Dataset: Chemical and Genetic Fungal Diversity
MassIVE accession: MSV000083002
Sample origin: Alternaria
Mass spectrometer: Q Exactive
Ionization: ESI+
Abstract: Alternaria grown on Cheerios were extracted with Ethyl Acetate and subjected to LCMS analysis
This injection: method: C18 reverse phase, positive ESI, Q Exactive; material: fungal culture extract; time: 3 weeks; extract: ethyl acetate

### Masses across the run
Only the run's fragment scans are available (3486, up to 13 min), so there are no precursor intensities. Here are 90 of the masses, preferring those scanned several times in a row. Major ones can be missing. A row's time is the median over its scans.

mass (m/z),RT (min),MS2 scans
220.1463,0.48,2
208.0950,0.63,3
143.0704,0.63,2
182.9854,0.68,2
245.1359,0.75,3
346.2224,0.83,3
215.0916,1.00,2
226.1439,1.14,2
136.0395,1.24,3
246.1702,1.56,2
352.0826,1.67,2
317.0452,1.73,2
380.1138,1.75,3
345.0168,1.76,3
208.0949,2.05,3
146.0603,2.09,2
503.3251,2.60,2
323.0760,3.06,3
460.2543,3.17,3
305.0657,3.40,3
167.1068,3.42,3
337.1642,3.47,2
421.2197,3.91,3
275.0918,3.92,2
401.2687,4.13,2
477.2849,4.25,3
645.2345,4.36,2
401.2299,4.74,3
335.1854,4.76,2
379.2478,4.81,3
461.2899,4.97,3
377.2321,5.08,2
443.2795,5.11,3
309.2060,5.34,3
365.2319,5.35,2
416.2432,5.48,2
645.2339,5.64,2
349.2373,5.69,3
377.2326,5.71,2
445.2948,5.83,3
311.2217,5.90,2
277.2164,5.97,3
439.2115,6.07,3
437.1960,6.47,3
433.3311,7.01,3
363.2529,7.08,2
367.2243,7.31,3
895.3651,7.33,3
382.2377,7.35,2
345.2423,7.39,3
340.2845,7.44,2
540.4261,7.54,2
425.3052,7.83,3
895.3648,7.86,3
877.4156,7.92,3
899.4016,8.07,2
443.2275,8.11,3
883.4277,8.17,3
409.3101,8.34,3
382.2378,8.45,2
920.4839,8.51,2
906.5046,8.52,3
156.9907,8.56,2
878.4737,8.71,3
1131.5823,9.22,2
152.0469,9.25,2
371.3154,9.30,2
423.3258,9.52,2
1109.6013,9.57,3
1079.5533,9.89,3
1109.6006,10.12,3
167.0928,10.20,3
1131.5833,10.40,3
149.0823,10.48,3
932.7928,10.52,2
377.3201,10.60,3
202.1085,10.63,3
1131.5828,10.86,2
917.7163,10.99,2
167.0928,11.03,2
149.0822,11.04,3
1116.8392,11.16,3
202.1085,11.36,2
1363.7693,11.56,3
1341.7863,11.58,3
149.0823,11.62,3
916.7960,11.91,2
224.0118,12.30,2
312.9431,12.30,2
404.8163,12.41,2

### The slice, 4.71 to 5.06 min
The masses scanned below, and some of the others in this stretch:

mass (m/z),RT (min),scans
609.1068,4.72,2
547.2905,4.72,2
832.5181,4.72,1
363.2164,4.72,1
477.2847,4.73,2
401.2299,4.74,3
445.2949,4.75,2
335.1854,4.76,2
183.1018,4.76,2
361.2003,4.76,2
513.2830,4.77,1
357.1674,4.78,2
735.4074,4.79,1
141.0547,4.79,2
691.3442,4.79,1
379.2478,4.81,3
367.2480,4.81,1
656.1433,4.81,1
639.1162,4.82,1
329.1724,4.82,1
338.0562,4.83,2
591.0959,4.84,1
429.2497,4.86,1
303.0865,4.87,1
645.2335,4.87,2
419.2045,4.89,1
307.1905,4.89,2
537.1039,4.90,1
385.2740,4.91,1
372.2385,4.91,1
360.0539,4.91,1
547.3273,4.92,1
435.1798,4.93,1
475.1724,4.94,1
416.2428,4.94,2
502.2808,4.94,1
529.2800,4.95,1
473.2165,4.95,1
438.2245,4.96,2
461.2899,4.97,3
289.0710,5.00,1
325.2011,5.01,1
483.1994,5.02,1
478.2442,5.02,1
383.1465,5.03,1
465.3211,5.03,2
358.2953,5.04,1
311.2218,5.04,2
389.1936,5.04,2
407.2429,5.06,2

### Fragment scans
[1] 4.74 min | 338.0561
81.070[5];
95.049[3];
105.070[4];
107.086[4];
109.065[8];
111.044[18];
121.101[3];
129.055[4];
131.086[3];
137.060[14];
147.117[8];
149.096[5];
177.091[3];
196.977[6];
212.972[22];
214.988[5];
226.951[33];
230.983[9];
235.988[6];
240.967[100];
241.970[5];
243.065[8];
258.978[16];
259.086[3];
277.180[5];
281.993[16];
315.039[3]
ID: Reads as inorganic or metal-containing ion. Confidence 0.80.

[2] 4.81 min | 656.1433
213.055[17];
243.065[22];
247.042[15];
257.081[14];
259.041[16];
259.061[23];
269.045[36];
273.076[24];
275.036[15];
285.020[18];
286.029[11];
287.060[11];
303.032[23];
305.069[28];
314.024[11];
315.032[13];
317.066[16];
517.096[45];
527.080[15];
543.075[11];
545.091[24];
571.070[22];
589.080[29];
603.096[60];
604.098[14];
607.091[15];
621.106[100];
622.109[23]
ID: Tentative composition C31H30NO13S+. Confidence 0.80.
Peak formulas, by exact mass:
- 213.055 = C13H9O3+
- 243.065 = C14H11O4+
- 257.081 = C15H13O4+
- 259.061 = C14H11O5+
- 269.045 = C15H9O5+
- 273.076 = C15H13O5+
- 303.032 = C15H11O5S+
- 305.069 = C12H17O7S+
- 317.066 = C16H13O7+
- 517.096 = C28H21O8S+
- 527.080 = C29H19O8S+
- 543.075 = C29H19O9S+
- 545.091 = C29H21O9S+
- 571.070 = C30H19O10S+
- 589.080 = C30H21O11S+
- 603.096 = C31H23O11S+ (2 H2O + NH3 lost)
- 607.091 = C30H23O12S+
- 621.106 = C31H25O12S+ (H2O + NH3 lost)

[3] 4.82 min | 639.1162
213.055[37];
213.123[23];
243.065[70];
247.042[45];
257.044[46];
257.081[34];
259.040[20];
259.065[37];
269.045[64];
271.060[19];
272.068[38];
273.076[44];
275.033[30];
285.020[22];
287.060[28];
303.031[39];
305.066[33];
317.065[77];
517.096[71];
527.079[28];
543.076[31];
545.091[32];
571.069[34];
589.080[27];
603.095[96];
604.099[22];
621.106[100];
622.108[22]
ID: Mass differences fit H2O to 621.106, 2 H2O to 603.095.

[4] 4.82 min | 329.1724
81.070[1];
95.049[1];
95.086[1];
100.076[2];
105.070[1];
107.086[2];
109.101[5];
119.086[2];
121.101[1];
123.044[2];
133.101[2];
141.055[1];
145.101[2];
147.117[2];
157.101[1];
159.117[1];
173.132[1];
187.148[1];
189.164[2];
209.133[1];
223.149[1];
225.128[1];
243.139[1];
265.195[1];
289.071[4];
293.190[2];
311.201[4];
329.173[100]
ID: Tentative composition C18H26NaO4+. Confidence 0.58.
Peak formulas, by exact mass:
- 81.070 = C6H9+
- 95.049 = C6H7O+
- 95.086 = C7H11+
- 105.070 = C8H9+
- 107.086 = C8H11+
- 109.101 = C8H13+
- 119.086 = C9H11+
- 121.101 = C9H13+
- 123.044 = C7H7O2+
- 133.101 = C10H13+
- 141.055 = C7H9O3+
- 145.101 = C11H13+
- 147.117 = C11H15+
- 157.101 = C12H13+
- 159.117 = C12H15+
- 173.132 = C13H17+
- 187.148 = C14H19+
- 189.164 = C14H21+
- 209.133 = C16H17+
- 223.149 = C17H19+
- 225.128 = C16H17O+
- 243.139 = C16H19O2+
- 329.173 = C18H26NaO4+ (precursor)

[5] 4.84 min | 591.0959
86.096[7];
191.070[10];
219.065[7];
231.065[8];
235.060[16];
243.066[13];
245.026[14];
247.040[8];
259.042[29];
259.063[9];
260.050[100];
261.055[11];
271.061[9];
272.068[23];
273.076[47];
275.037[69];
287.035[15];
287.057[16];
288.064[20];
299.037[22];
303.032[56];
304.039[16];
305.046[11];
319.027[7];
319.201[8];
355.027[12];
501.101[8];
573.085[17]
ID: Tentative composition C30H23O11S+. Confidence 0.77.
Peak formulas, by exact mass:
- 191.070 = C11H11O3+
- 219.065 = C12H11O4+
- 231.065 = C13H11O4+
- 235.060 = C12H11O5+
- 243.066 = C14H11O4+
- 245.026 = C13H9O3S+
- 259.042 = C14H11O3S+
- 260.050 = C14H12O3S+•
- 271.061 = C15H11O5+
- 272.068 = C15H12O5+•
- 273.076 = C15H13O5+
- 275.037 = C14H11O4S+
- 299.037 = C16H11O4S+
- 303.032 = C15H11O5S+
- 319.027 = C15H11O6S+
- 355.027 = C18H11O6S+
- 501.101 = C28H21O7S+ (C2H2O4 lost)
- 573.085 = C30H21O10S+ (H2O lost)

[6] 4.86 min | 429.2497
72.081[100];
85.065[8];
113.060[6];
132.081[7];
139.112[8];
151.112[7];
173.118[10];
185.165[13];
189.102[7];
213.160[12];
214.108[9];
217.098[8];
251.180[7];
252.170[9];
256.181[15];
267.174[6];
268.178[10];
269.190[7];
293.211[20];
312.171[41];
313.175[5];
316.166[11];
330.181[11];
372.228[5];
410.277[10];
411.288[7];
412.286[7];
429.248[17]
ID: Composition C23H33N4O4+; not identified further. Confidence 0.93.
Peak formulas, by exact mass:
- 72.081 = C4H10N+
- 85.065 = C5H9O+
- 113.060 = C6H9O2+
- 132.081 = C9H10N+
- 139.112 = C9H15O+
- 151.112 = C10H15O+
- 173.118 = C9H17O3+
- 185.165 = C10H21N2O+
- 189.102 = C11H13N2O+
- 213.160 = C11H21N2O2+
- 214.108 = C10H16NO4+
- 217.098 = C12H13N2O2+
- 251.180 = C19H23+
- 252.170 = C13H22N3O2+
- 256.181 = C16H22N3+
- 267.174 = C19H23O+
- 269.190 = C19H25O+
- 293.211 = C18H29O3+
- 312.171 = C18H22N3O2+
- 316.166 = C17H22N3O3+
- 330.181 = C18H24N3O3+ (C5H9NO lost)
- 372.228 = C21H30N3O3+ (C2H3NO lost)
- 429.248 = C23H33N4O4+ (precursor)

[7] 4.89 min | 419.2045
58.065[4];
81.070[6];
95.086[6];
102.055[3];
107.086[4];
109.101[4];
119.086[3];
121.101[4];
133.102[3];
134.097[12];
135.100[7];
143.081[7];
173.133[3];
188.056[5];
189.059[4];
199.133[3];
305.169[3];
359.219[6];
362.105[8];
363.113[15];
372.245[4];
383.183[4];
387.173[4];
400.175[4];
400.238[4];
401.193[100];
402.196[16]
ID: C21H32NaO7+; most likely C21H32O7 as [M+Na]+. No structure assigned. Confidence 0.82.
Peak formulas, by exact mass:
- 81.070 = C6H9+
- 95.086 = C7H11+
- 401.193 = C21H30NaO6+ (H2O lost)

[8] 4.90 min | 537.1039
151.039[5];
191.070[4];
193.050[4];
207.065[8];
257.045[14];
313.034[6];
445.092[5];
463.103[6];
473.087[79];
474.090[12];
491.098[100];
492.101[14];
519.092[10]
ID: C27H21O12+; most likely C27H20O12 as [M+H]+. No structure assigned. Confidence 0.95.
Peak formulas, by exact mass:
- 151.039 = C8H7O3+
- 191.070 = C11H11O3+
- 193.050 = C10H9O4+
- 207.065 = C11H11O4+
- 257.045 = C14H9O5+
- 313.034 = C16H9O7+
- 445.092 = C25H17O8+ (C2H4O4 lost)
- 463.103 = C25H19O9+ (C2H2O3 lost)
- 473.087 = C26H17O9+ (CH2O2 + H2O lost)
- 491.098 = C26H19O10+ (CH2O2 lost)
- 519.092 = C27H19O11+ (H2O lost)

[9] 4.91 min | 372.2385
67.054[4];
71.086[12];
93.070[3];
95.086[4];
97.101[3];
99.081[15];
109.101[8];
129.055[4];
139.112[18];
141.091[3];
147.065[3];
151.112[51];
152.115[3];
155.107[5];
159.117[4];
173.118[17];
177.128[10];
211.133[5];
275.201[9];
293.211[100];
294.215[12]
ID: Tentative composition C19H34NO6+. This ion alone may not settle the call. Confidence 0.89.
Peak formulas, by exact mass:
- 71.086 = C5H11+
- 99.081 = C6H11O+
- 109.101 = C8H13+
- 139.112 = C9H15O+
- 151.112 = C10H15O+
- 155.107 = C9H15O2+
- 173.118 = C9H17O3+
- 177.128 = C12H17O+
- 211.133 = C12H19O3+
- 275.201 = C18H27O2+
- 293.211 = C18H29O3+ (CH5NO3 lost)

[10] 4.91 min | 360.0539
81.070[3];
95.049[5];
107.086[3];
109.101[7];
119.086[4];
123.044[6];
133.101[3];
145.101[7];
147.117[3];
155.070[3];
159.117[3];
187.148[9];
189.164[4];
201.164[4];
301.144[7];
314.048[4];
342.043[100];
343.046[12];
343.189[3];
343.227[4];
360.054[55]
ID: C17H14NO6S+; most likely C17H13NO6S as [M+H]+. No structure assigned. Confidence 0.73.
Peak formulas, by exact mass:
- 95.049 = C6H7O+
- 123.044 = C7H7O2+
- 342.043 = C17H12NO5S+ (H2O lost)
- 360.054 = C17H14NO6S+ (precursor)

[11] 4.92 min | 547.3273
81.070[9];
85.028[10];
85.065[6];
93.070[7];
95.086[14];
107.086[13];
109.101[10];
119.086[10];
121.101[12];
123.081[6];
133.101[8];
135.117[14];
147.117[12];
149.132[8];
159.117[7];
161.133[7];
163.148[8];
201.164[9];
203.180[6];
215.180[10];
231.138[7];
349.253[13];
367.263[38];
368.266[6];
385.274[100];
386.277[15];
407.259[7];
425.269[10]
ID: C31H47O8+; most likely C31H46O8 as [M+H]+. No structure assigned. Confidence 0.85.
Peak formulas, by exact mass:
- 81.070 = C6H9+
- 85.028 = C4H5O2+
- 85.065 = C5H9O+
- 93.070 = C7H9+
- 95.086 = C7H11+
- 107.086 = C8H11+
- 109.101 = C8H13+
- 119.086 = C9H11+
- 121.101 = C9H13+
- 123.081 = C8H11O+
- 133.101 = C10H13+
- 135.117 = C10H15+
- 147.117 = C11H15+
- 149.132 = C11H17+
- 159.117 = C12H15+
- 161.133 = C12H17+
- 163.148 = C12H19+
- 201.164 = C15H21+
- 203.180 = C15H23+
- 215.180 = C16H23+
- 231.138 = C15H19O2+
- 349.253 = C25H33O+
- 367.263 = C25H35O2+
- 385.274 = C25H37O3+
- 425.269 = C27H37O4+

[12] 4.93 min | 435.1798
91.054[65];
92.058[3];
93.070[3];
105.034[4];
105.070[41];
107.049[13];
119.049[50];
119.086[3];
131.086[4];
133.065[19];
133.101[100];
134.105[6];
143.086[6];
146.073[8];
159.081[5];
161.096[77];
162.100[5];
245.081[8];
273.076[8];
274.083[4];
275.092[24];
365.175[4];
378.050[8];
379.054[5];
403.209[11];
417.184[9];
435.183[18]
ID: Elutes with scan 7, and together they fit one molecule, C21H32O7, as [M+Na]+ there and [M+K]+ here. From this scan alone: Tentative composition C26H27O6+. Confidence 0.61.
Peak formulas, by exact mass:
- 91.054 = C7H7+
- 105.070 = C8H9+
- 107.049 = C7H7O+
- 119.049 = C8H7O+
- 131.086 = C10H11+
- 133.065 = C9H9O+
- 133.101 = C10H13+
- 143.086 = C11H11+
- 159.081 = C11H11O+
- 161.096 = C11H13O+
- 245.081 = C14H13O4+
- 273.076 = C15H13O5+
- 275.092 = C15H15O5+
- 365.175 = C23H25O4+ (C3H2O2 lost)
- 435.183 = C26H27O6+ (precursor)

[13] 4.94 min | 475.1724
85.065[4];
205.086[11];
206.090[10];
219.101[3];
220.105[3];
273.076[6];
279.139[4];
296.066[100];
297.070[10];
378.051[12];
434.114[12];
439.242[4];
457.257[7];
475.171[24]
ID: Tentative composition C26H28NaO7+. Confidence 0.57.
Peak formulas, by exact mass:
- 85.065 = C5H9O+
- 205.086 = C12H13O3+
- 273.076 = C15H13O5+
- 296.066 = C15H13NaO5+•
- 475.171 = C26H28NaO7+ (precursor)

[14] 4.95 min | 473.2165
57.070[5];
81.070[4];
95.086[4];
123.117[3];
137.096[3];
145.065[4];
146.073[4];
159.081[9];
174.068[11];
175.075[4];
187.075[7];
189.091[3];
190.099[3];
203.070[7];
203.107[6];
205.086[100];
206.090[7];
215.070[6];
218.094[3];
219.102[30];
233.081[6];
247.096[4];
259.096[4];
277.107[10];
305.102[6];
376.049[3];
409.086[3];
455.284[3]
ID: Ranked ion formulas (unconfirmed): C26H33O8+ 0.82. If C26H33O8+: fragment formulas: 305.102 C16H17O6+, 277.107 C15H17O5+, 247.096 C14H15O4+, 233.081 C13H13O4+, 219.102 C13H15O3+, 215.070 C13H11O3+, 205.086 C12H13O3+, 203.107 C13H15O2+, 203.070 C12H11O3+, 187.075 C12H11O2+, 175.075 C11H11O2+, 159.081 C11H11O+, 57.070 C4H9+.

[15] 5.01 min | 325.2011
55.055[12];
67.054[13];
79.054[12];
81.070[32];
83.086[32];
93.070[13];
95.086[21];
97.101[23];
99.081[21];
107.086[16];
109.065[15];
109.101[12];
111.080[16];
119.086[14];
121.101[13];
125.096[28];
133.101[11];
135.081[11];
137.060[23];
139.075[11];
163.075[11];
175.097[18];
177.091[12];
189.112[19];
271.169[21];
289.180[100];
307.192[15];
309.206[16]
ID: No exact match. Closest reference: FA 18:2;O3 ([M+H-H2O]+ 311.2217), shifted by +13.9793 (+O -H2). 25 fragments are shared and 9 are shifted. That gives C18H29O5+. The link is tentative.
Peak formulas, by exact mass:
- 55.055 = C4H7+
- 67.054 = C5H7+
- 79.054 = C6H7+
- 81.070 = C6H9+
- 83.086 = C6H11+
- 93.070 = C7H9+
- 95.086 = C7H11+
- 97.101 = C7H13+
- 107.086 = C8H11+
- 109.065 = C7H9O+
- 109.101 = C8H13+
- 111.080 = C7H11O+
- 119.086 = C9H11+
- 121.101 = C9H13+
- 125.096 = C8H13O+
- 133.101 = C10H13+
- 135.081 = C9H11O+
- 137.060 = C8H9O2+
- 139.075 = C8H11O2+
- 163.075 = C10H11O2+
- 177.091 = C11H13O2+
- 271.169 = C18H23O2+ (3 H2O lost)
- 289.180 = C18H25O3+ (2 H2O lost)

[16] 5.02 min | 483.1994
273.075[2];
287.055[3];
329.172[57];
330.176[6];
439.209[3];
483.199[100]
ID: C25H32NaO8+; most likely C25H32O8 as [M+Na]+. No structure assigned. Confidence 0.97.
Peak formulas, by exact mass:
- 273.075 = C15H13O5+
- 287.055 = C15H11O6+
- 329.172 = C18H26NaO4+
- 439.209 = C24H32NaO6+ (CO2 lost)
- 483.199 = C25H32NaO8+ (precursor)

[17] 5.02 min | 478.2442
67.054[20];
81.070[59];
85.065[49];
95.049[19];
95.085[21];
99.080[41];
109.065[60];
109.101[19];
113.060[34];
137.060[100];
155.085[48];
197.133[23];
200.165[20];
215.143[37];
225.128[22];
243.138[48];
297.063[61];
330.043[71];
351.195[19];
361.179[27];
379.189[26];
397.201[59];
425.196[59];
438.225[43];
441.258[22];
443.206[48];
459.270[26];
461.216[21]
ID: Appears at about the same time as scan 16, and together they fit one molecule, C25H32O8, as [M+Na]+ there and [M+NH4]+ here. So this ion is probably C25H36NO8+.
Peak formulas, by exact mass:
- 67.054 = C5H7+
- 81.070 = C6H9+
- 85.065 = C5H9O+
- 95.049 = C6H7O+
- 95.085 = C7H11+
- 99.080 = C6H11O+
- 109.065 = C7H9O+
- 109.101 = C8H13+
- 113.060 = C6H9O2+
- 137.060 = C8H9O2+
- 155.085 = C12H11+
- 197.133 = C15H17+
- 200.165 = C11H22NO2+
- 215.143 = C15H19O+
- 225.128 = C16H17O+
- 243.138 = C16H19O2+
- 351.195 = C23H27O3+
- 361.179 = C24H25O3+
- 397.201 = C24H29O5+
- 425.196 = C25H29O6+ (2 H2O + NH3 lost)
- 438.225 = C23H34O8+•
- 443.206 = C25H31O7+ (H2O + NH3 lost)
- 461.216 = C25H33O8+ (NH3 lost)

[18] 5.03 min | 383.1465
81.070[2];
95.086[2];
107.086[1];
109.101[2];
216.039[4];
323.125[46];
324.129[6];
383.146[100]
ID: C20H24NaO6+; most likely C20H24O6 as [M+Na]+. No structure assigned. Confidence 0.91.
Peak formulas, by exact mass:
- 81.070 = C6H9+
- 323.125 = C18H20NaO4+ (C2H4O2 lost)
- 383.146 = C20H24NaO6+ (precursor)

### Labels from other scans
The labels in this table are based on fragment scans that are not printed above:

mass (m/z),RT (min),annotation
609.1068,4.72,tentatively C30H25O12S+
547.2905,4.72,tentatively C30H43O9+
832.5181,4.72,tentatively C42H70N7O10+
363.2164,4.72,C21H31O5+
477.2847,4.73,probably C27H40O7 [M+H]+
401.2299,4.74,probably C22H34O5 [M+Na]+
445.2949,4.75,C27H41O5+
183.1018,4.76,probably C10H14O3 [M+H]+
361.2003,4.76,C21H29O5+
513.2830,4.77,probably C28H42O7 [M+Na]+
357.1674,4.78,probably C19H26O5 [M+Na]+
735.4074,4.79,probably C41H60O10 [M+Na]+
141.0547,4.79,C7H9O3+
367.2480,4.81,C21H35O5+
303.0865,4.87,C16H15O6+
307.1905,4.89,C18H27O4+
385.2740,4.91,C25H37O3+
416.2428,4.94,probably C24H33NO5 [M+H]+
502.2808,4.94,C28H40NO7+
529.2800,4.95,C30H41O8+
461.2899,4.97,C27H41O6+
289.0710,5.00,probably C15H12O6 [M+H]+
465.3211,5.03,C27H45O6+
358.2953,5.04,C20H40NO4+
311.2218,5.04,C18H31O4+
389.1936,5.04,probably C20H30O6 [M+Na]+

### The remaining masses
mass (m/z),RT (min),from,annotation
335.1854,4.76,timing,probably [M+H]+ of the molecule that gives 357.1674 (C19H26O5)
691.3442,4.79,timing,probably [2M+Na]+ of the molecule that gives 357.1674 (C19H26O5)
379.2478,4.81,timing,probably [M+H]+ of the molecule that gives 401.2299 (C22H34O5)
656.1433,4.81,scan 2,tentatively C31H30NO13S+
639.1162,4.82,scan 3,no label
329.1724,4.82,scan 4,tentatively C18H26NaO4+
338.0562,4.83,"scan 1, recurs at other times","probably an inorganic or metal-containing ion (perhaps background, or a peak's tail)"
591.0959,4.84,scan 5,tentatively C30H23O11S+
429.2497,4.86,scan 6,C23H33N4O4+
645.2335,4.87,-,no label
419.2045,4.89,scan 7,probably C21H32O7 [M+Na]+
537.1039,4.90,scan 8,probably C27H20O12 [M+H]+
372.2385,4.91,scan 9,tentatively C19H34NO6+
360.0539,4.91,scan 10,probably C17H13NO6S [M+H]+
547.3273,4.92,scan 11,probably C31H46O8 [M+H]+
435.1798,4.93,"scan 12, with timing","tentatively C26H27O6+, though it may just be [M+K]+ of the molecule that gives 419.2045 (C21H32O7)"
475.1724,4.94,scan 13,tentatively C26H28NaO7+
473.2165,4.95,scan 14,no label
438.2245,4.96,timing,probably [M+Na]+ of the molecule that gives 416.2428 (C24H33NO5)
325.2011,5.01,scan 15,C18H29O5+
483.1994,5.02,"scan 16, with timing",probably [M+Na]+ of the molecule that gives 478.2442 (C25H32O8)
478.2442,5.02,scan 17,probably C25H32O8 [M+NH4]+
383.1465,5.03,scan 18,probably C20H24O6 [M+Na]+
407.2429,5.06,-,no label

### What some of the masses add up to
- At 4.74 min, 2 masses probably come from one molecule, C22H34O5: 401.2299 [M+Na]+ and 379.2478 [M+H]+.
- At 4.78 min, 3 masses probably come from one molecule, C19H26O5: 357.1674 [M+Na]+, 335.1854 [M+H]+ and 691.3442 [2M+Na]+.
- At 4.94 min, 2 masses probably come from one molecule, C24H33NO5: 416.2428 [M+H]+ and 438.2245 [M+Na]+.
- At 5.02 min, 2 masses probably come from one molecule, C25H32O8: 478.2442 [M+NH4]+ and 483.1994 [M+Na]+.